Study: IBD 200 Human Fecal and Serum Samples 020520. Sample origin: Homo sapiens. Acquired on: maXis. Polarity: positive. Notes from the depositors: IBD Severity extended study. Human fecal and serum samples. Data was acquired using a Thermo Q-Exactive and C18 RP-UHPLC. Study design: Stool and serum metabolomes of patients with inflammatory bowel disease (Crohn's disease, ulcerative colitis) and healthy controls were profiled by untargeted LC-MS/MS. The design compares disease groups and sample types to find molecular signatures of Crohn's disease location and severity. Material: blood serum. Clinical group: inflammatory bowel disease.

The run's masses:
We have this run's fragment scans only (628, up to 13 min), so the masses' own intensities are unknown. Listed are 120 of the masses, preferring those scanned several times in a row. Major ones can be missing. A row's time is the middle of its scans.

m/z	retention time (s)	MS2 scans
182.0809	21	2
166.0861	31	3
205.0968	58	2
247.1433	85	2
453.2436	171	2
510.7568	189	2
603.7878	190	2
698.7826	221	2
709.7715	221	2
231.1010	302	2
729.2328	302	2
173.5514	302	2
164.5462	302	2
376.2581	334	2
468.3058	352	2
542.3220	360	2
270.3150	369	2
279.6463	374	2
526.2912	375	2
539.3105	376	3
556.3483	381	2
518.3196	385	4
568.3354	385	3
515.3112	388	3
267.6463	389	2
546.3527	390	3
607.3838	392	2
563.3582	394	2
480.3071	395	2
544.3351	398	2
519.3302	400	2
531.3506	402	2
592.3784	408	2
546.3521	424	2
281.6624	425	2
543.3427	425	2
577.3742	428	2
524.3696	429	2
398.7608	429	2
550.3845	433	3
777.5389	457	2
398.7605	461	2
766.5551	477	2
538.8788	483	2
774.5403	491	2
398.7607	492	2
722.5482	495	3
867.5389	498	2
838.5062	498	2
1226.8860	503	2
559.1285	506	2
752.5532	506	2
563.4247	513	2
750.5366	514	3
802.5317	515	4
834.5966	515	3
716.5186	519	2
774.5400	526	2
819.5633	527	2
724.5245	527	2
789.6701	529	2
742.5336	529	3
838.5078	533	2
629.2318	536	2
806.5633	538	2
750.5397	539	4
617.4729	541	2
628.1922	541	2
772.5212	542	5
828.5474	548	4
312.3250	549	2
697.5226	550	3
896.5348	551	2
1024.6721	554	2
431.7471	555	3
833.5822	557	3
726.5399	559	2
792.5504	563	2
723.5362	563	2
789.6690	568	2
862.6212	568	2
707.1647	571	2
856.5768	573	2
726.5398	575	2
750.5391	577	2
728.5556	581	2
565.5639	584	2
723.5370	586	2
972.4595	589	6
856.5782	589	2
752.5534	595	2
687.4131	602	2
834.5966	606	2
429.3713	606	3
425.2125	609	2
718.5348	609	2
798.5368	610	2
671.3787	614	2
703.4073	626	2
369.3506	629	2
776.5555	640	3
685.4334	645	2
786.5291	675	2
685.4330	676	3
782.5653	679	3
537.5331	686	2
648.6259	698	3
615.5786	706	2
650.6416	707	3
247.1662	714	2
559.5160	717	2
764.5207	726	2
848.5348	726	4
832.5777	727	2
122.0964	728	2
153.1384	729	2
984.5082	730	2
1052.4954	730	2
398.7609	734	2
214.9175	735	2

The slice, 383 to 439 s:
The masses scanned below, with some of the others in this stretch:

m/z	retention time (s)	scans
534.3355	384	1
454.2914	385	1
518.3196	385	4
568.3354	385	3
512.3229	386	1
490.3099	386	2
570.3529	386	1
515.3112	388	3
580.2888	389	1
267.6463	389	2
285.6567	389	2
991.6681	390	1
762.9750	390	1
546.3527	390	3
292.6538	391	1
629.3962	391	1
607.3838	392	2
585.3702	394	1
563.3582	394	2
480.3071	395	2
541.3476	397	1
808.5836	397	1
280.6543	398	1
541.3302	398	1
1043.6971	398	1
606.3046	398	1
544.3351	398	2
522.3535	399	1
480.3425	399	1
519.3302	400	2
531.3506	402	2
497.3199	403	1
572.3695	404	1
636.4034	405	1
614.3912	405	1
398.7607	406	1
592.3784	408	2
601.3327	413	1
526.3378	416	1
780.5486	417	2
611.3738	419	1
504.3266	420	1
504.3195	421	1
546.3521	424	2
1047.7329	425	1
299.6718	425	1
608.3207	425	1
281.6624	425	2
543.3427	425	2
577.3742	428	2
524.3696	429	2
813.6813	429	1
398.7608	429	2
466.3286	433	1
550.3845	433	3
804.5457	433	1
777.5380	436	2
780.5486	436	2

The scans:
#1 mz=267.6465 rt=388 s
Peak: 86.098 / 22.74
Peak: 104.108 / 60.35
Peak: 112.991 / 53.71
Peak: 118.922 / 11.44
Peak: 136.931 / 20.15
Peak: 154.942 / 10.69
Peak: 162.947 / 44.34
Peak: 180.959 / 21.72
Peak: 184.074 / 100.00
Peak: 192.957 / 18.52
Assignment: No confident formula. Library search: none.

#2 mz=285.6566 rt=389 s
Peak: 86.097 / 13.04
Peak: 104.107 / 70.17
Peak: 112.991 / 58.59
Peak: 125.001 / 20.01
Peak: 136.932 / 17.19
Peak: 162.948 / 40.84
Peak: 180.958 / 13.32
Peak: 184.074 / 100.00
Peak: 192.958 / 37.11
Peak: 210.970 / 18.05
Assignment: No confident formula. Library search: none.

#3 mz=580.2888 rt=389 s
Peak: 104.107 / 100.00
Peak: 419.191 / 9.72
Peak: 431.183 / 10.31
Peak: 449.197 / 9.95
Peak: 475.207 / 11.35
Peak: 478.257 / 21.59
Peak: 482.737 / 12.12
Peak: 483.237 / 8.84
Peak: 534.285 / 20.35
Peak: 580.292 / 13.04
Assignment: Small ions: 104.107 C5H14NO+. No confident formula. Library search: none.

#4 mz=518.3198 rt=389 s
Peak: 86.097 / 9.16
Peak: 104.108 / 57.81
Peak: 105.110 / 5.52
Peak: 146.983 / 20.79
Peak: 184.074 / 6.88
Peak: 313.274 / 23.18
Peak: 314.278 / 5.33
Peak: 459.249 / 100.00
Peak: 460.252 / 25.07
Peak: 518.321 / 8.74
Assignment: [M+Na]+ of LPC 16:0, C24H50NO7P; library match, given at the level the spectrum supports. Compound class: lysophosphatidylcholine.
Peak formulas, by exact mass:
  86.097 C5H12N+
  104.108 C5H14NO+
  146.983 C2H5NaO4P+
  313.274 C19H37O3+
  459.249 C21H41NaO7P+
  518.321 precursor

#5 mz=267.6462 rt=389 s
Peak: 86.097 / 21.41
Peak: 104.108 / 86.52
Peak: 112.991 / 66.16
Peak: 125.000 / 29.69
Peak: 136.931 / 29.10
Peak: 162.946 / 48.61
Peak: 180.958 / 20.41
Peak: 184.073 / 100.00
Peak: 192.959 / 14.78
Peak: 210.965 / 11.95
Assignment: No confident formula. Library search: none.

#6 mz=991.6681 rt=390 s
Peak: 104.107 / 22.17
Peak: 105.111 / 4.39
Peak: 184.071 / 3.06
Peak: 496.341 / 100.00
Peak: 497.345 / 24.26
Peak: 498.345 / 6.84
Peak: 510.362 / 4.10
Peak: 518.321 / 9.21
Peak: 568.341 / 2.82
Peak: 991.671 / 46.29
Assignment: Appears at about the same time as scan 4, and together they fit one molecule, C24H50NO7P, as [M+Na]+ there and [2M+H]+ here. So this ion is probably C48H101N2O14P2+.
Peak formulas, by exact mass:
  104.107 C5H14NO+
  991.671 precursor

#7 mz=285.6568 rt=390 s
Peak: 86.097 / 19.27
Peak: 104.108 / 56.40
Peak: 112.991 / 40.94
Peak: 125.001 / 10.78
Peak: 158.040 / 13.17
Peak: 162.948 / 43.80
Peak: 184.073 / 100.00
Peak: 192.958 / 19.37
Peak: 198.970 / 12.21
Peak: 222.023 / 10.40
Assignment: No confident formula. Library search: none.

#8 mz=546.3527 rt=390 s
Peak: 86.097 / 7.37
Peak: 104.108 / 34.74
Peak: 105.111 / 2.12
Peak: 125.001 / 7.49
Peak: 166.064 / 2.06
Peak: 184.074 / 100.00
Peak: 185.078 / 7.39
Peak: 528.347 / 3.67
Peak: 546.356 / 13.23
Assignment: lysophosphatidylcholine; LPC 20:3; C28H52NO7P; [M+H]+.
Peak formulas, by exact mass:
  86.097 C5H12N+
  104.108 C5H14NO+
  125.001 C2H6O4P+
  546.356 precursor

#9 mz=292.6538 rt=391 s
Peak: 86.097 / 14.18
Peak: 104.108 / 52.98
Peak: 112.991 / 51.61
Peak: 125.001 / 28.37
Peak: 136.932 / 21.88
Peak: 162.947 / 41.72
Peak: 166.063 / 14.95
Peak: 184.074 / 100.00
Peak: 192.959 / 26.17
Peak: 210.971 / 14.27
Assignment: Small ions: 86.097 C5H12N+. No confident formula. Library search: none.

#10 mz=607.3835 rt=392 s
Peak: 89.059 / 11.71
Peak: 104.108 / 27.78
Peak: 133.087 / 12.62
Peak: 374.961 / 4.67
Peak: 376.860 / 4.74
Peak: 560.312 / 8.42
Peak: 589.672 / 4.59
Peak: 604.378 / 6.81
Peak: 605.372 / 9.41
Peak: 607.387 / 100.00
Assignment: Small ions: 133.087 C6H13O3+, 104.108 C5H14NO+, 89.059 C4H9O2+. No confident formula. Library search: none.

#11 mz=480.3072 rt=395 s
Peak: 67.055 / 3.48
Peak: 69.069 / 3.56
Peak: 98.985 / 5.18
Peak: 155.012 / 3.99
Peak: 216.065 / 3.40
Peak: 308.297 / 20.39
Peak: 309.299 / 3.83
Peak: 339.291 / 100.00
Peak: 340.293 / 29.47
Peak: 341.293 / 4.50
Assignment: lysophosphatidylethanolamine; LPE 18:1; C23H46NO7P; [M+H]+.
Peak formulas, by exact mass:
  98.985 H4O4P+
  308.297 C20H38NO+
  339.291 C21H39O3+

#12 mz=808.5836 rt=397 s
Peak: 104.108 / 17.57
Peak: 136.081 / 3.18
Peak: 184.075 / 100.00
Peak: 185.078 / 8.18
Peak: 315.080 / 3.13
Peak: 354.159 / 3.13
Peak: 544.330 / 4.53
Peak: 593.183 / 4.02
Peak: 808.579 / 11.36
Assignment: PC 38:5, C46H82NO8P, [M+H]+; phosphatidylcholine by its class-specific fragments.
Peak formulas, by exact mass:
  104.108 C5H14NO+
  808.579 precursor

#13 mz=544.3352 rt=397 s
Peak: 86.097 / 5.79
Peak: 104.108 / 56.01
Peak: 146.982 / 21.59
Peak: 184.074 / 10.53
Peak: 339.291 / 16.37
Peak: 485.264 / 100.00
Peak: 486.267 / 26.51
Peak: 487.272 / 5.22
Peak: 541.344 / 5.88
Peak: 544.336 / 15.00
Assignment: [M+Na]+ of C26H52NO7P. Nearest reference: LPC 18:1; the fit is partial. (lysophosphatidylcholine).
Peak formulas, by exact mass:
  86.097 C5H12N+
  104.108 C5H14NO+
  146.982 C2H5NaO4P+
  339.291 C21H39O3+
  485.264 C23H43NaO7P+
  544.336 precursor

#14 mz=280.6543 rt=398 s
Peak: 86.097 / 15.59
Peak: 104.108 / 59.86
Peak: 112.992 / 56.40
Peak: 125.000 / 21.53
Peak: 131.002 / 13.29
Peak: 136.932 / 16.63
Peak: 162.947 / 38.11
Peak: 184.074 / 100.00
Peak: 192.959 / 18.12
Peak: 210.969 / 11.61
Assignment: Likely inorganic or metal-containing ion. (p = 0.80)

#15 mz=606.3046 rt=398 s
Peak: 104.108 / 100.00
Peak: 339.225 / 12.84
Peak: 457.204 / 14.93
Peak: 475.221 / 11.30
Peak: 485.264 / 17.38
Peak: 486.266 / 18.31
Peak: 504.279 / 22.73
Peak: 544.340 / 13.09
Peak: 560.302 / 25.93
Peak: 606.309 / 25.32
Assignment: Losses from the precursor: CH2O2 to 560.302. Small ions: 104.108 C5H14NO+. No confident formula. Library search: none.

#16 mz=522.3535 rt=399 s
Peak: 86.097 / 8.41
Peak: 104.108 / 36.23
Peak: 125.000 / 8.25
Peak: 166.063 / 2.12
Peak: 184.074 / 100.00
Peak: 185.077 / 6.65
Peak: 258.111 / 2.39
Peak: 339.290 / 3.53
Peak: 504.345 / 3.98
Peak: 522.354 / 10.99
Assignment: Comes out with scan 13, and together they fit one molecule, C26H52NO7P, as [M+Na]+ there and [M+H]+ here. [M+H]+ of LPC 18:1, C26H52NO7P (rule-based lipid annotation).
Peak formulas, by exact mass:
  86.097 C5H12N+
  104.108 C5H14NO+
  125.000 C2H6O4P+
  522.354 precursor

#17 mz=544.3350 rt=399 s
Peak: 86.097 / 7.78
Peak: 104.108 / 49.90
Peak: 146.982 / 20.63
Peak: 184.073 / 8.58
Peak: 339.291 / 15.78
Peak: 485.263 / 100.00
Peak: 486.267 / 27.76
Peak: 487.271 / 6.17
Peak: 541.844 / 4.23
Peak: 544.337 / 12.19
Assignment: Comes out with scan 16, and together they fit one molecule, C26H52NO7P, as [M+H]+ there and [M+Na]+ here. The ion is then C26H52NNaO7P+.

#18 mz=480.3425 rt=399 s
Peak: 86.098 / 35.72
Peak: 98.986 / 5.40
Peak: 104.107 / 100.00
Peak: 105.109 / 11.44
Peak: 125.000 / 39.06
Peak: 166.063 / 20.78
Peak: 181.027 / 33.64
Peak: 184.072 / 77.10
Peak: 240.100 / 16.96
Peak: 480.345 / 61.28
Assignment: Ion formula C24H51NO6P+; adduct and structure open. (p = 1.00).
Peak formulas, by exact mass:
  86.098 C5H12N+
  98.986 H4O4P+
  104.107 C5H14NO+
  125.000 C2H6O4P+
  166.063 C5H13NO3P+
  181.027 C5H10O5P+
  240.100 C8H19NO5P+
  480.345 precursor

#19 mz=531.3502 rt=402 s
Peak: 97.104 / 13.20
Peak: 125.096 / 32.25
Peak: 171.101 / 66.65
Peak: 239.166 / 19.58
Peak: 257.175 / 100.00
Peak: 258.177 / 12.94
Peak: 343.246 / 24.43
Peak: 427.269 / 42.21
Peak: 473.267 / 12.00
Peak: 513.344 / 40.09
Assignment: Losses from the precursor: H2O to 513.344. No confident formula. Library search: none.

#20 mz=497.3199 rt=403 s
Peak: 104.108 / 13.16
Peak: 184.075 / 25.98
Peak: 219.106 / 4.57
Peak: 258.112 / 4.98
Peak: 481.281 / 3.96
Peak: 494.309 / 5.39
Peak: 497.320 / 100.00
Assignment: Small ions: 104.108 C5H14NO+. Candidate ion formulas, none certain: C26H45N2O7+, score 0.10. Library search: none.

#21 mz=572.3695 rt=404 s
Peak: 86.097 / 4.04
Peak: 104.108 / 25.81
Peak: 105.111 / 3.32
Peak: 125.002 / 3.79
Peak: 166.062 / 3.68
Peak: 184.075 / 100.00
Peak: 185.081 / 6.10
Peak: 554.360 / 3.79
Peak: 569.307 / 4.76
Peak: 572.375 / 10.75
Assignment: LPC 22:4, C30H54NO7P, [M+H]+; lysophosphatidylcholine by its class-specific fragments.
Peak formulas, by exact mass:
  86.097 C5H12N+
  104.108 C5H14NO+
  572.375 precursor

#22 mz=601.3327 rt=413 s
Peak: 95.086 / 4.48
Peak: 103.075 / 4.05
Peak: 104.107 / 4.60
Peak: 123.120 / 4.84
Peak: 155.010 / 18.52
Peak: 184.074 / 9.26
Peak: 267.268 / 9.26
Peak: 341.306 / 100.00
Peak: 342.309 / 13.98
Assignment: Probably LPI 18:0, C27H53O12P, as [M+H]+. (p = 0.76).
Peak formulas, by exact mass:
  95.086 C7H11+
  155.010 C3H8O5P+
  341.306 C21H41O3+

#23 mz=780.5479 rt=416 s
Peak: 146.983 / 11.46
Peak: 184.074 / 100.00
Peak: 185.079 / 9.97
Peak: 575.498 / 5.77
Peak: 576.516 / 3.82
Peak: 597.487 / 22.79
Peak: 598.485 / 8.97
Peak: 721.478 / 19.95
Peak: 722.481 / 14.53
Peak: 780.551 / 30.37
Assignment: Best ion formula, uncertain: C42H80NNaO8P+. (p = 0.62).
Peak formulas, by exact mass:
  146.983 C2H5NaO4P+
  721.478 C39H71NaO8P+
  780.551 precursor

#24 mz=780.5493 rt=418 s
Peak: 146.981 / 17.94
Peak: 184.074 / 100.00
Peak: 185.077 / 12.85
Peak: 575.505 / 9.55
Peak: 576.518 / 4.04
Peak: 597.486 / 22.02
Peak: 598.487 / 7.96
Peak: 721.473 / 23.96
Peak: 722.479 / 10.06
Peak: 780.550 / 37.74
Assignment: Best ion formula, uncertain: C42H80NNaO8P+. (p = 0.62) Likely class: Glycerophospholipids.

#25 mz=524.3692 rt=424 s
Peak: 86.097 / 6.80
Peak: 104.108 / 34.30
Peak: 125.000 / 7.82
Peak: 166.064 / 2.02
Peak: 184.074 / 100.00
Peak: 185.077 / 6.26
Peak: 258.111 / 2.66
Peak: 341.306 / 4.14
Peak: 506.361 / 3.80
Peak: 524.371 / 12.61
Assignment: [M+H]+ of LPC 18:0, C26H54NO7P (rule-based lipid annotation). Branching and the place of the chain on the backbone are not determined.
Peak formulas, by exact mass:
  86.097 C5H12N+
  104.108 C5H14NO+
  125.000 C2H6O4P+
  341.306 C21H41O3+
  524.371 precursor

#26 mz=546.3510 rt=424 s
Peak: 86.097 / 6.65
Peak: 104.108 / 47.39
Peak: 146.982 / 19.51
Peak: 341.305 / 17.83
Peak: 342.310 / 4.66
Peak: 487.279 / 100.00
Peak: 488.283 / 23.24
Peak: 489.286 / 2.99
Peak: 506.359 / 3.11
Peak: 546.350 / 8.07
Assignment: Elutes with scan 25, and the two masses fit one molecule, C26H54NO7P, as [M+H]+ there and [M+Na]+ here. Lipid LPC 18:0 (C26H54NO7P, [M+Na]+), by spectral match.
Peak formulas, by exact mass:
  86.097 C5H12N+
  104.108 C5H14NO+
  146.982 C2H5NaO4P+
  341.305 C21H41O3+
  487.279 C23H45NaO7P+

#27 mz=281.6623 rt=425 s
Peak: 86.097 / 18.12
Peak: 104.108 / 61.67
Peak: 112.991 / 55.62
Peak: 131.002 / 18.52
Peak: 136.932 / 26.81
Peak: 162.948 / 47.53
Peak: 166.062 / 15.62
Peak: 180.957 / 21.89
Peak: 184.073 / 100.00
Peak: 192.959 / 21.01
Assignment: No confident formula. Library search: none.

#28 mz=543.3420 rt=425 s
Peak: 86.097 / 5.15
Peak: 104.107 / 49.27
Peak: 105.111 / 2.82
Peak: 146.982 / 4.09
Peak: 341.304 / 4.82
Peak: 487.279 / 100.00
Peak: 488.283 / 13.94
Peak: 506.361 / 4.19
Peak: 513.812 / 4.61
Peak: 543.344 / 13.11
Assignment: Small ions: 104.107 C5H14NO+, 86.097 C5H12N+. No confident formula. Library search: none.

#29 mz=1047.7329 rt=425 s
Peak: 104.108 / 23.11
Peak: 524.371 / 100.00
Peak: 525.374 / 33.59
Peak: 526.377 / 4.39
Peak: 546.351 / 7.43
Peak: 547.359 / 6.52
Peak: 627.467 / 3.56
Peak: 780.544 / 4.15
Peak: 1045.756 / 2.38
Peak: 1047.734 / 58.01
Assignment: Appears at about the same time as scan 25, and together they fit one molecule, C26H54NO7P, as [M+H]+ there and [2M+H]+ here. The ion is then C52H109N2O14P2+.

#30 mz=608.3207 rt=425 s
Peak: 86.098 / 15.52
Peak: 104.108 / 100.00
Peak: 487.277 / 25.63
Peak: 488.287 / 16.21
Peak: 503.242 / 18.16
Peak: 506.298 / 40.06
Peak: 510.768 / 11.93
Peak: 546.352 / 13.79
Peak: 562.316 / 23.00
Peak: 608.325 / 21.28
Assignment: Small ions: 104.108 C5H14NO+. No confident formula. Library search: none.

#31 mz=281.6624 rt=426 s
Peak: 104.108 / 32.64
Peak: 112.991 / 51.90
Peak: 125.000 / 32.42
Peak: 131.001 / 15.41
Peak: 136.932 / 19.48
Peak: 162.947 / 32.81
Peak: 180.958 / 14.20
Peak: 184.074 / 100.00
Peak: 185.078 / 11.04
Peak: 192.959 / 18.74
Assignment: No confident formula. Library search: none.

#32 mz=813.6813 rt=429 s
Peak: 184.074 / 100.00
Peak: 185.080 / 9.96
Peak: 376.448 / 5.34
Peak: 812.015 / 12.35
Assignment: [M+H]+ of SM 42:2;O2, C47H93N2O6P. (p = 0.93)

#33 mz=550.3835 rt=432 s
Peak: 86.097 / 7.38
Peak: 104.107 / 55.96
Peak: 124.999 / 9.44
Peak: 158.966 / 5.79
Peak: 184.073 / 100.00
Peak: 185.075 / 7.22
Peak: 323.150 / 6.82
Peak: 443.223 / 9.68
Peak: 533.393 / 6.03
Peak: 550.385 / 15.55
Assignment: Level 3: LPC 20:1 | C28H56NO7P | [M+H]+.
Peak formulas, by exact mass:
  86.097 C5H12N+
  104.107 C5H14NO+
  550.385 precursor

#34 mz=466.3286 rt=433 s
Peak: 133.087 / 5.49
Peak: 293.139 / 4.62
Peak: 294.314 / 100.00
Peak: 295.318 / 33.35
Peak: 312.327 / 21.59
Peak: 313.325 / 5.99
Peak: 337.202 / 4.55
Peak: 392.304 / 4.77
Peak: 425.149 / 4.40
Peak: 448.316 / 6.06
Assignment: Best ion formula, uncertain: C23H49NO6P+. The call may need more than this one scan.

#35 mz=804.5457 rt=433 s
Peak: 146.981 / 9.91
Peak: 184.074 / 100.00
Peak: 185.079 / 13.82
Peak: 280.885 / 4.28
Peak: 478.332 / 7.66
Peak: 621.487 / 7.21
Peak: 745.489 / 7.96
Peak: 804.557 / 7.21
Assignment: [M+H]+ of PC 38:7, C46H78NO8P. (p = 0.93)

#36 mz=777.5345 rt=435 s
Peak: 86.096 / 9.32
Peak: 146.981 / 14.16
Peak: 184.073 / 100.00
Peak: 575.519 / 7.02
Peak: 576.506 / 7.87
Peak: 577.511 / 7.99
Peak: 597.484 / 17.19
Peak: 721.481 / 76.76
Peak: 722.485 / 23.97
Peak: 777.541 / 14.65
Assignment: Losses from the precursor: C4H8 to 721.481. Small ions: 86.096 C5H12N+. No confident formula. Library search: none.

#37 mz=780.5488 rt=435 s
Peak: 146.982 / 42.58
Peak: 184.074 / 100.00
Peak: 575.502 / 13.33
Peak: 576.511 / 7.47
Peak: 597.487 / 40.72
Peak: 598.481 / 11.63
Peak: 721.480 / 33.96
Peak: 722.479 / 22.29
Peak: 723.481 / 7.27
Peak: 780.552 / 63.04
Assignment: Best ion formula, uncertain: C42H80NNaO8P+. (p = 0.62). Likely class: Glycerophospholipids.
Peak formulas, by exact mass:
  146.982 C2H5NaO4P+
  575.502 C35H68NaO4+
  721.480 C39H71NaO8P+
  722.479 C38H70NNaO8P+
  780.552 precursor

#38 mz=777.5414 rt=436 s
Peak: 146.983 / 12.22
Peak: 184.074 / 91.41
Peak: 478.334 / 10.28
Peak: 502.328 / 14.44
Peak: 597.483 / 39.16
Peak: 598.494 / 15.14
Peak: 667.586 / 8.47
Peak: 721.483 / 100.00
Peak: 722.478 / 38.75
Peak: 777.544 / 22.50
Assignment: Losses from the precursor: C4H8 to 721.483, C6H12O6 to 597.483. No confident formula. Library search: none.

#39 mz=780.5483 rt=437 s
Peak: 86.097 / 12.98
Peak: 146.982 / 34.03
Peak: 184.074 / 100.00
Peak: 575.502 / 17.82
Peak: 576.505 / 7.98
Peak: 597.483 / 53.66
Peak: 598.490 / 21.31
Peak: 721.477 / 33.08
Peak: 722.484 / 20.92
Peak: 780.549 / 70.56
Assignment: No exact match. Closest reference: PC 34:1 ([M+Na]+ 782.5670), shifted by -2.0157 (-H2). Formula C42H80NO8P, [M+Na]+. Reads as two fewer hydrogens (one more ring or double bond). The scaffold is a hypothesis.
Peak formulas, by exact mass:
  146.982 C2H5NaO4P+
  575.502 C35H68NaO4+
  780.549 precursor

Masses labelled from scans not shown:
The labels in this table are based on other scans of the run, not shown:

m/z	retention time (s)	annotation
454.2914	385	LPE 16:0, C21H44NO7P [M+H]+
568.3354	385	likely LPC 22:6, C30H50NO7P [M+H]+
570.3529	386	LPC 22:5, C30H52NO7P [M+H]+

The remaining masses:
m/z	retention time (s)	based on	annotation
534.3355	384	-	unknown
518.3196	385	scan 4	putatively LPC 16:0, C24H50NO7P [M+Na]+
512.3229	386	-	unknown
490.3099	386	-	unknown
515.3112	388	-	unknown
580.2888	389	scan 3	unknown
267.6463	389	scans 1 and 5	unknown
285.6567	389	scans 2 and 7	unknown
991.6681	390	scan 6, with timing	probably [2M+H]+ of the molecule that gives 518.3196 (putatively LPC 16:0)
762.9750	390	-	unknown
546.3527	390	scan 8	LPC 20:3, C28H52NO7P [M+H]+
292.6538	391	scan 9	unknown
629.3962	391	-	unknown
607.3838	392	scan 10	unknown
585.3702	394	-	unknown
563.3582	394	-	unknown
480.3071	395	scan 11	LPE 18:1, C23H46NO7P [M+H]+
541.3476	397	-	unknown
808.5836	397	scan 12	PC 38:5, C46H82NO8P [M+H]+
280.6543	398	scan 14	probably an inorganic or metal-containing ion
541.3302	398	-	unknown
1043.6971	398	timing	probably [2M+H]+ of the molecule that gives 522.3535 (LPC 18:1)
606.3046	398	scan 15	unknown
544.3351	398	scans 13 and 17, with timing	probably [M+Na]+ of the molecule that gives 522.3535 (LPC 18:1)
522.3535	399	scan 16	LPC 18:1, C26H52NO7P [M+H]+
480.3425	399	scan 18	C24H51NO6P+
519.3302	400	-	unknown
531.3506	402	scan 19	unknown
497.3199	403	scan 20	unknown
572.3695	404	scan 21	LPC 22:4, C30H54NO7P [M+H]+
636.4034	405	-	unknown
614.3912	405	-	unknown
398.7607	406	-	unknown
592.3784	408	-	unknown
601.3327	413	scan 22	likely LPI 18:0, C27H53O12P [M+H]+
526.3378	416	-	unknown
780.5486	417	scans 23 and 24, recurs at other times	tentatively C42H80NNaO8P+ (perhaps background, or a peak's tail)
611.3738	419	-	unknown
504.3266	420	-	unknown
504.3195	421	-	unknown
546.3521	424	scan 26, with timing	probably [M+Na]+ of the molecule that gives 524.3696 (LPC 18:0)
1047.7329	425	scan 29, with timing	probably [2M+H]+ of the molecule that gives 524.3696 (LPC 18:0)
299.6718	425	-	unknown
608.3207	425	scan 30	unknown
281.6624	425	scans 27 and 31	unknown
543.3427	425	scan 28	unknown
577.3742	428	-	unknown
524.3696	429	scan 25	LPC 18:0, C26H54NO7P [M+H]+
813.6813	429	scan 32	SM 42:2;O2, C47H93N2O6P [M+H]+
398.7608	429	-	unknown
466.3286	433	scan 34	tentatively C23H49NO6P+
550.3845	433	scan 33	LPC 20:1, C28H56NO7P [M+H]+
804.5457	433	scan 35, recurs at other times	PC 38:7, C46H78NO8P [M+H]+ (perhaps background, or a peak's tail)
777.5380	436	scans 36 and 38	unknown
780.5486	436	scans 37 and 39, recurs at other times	probably C42H80NO8P [M+Na]+ (perhaps background, or a peak's tail)

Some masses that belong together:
- At 385 s, 2 masses probably come from one molecule, putatively LPC 16:0 (C24H50NO7P): 518.3196 [M+Na]+ and 991.6681 [2M+H]+.
- At 399 s, 3 masses probably come from one molecule, LPC 18:1 (C26H52NO7P): 522.3535 [M+H]+, 544.3351 [M+Na]+ and 1043.6971 [2M+H]+.
- At 429 s, 3 masses probably come from one molecule, LPC 18:0 (C26H54NO7P): 524.3696 [M+H]+, 546.3521 [M+Na]+ and 1047.7329 [2M+H]+.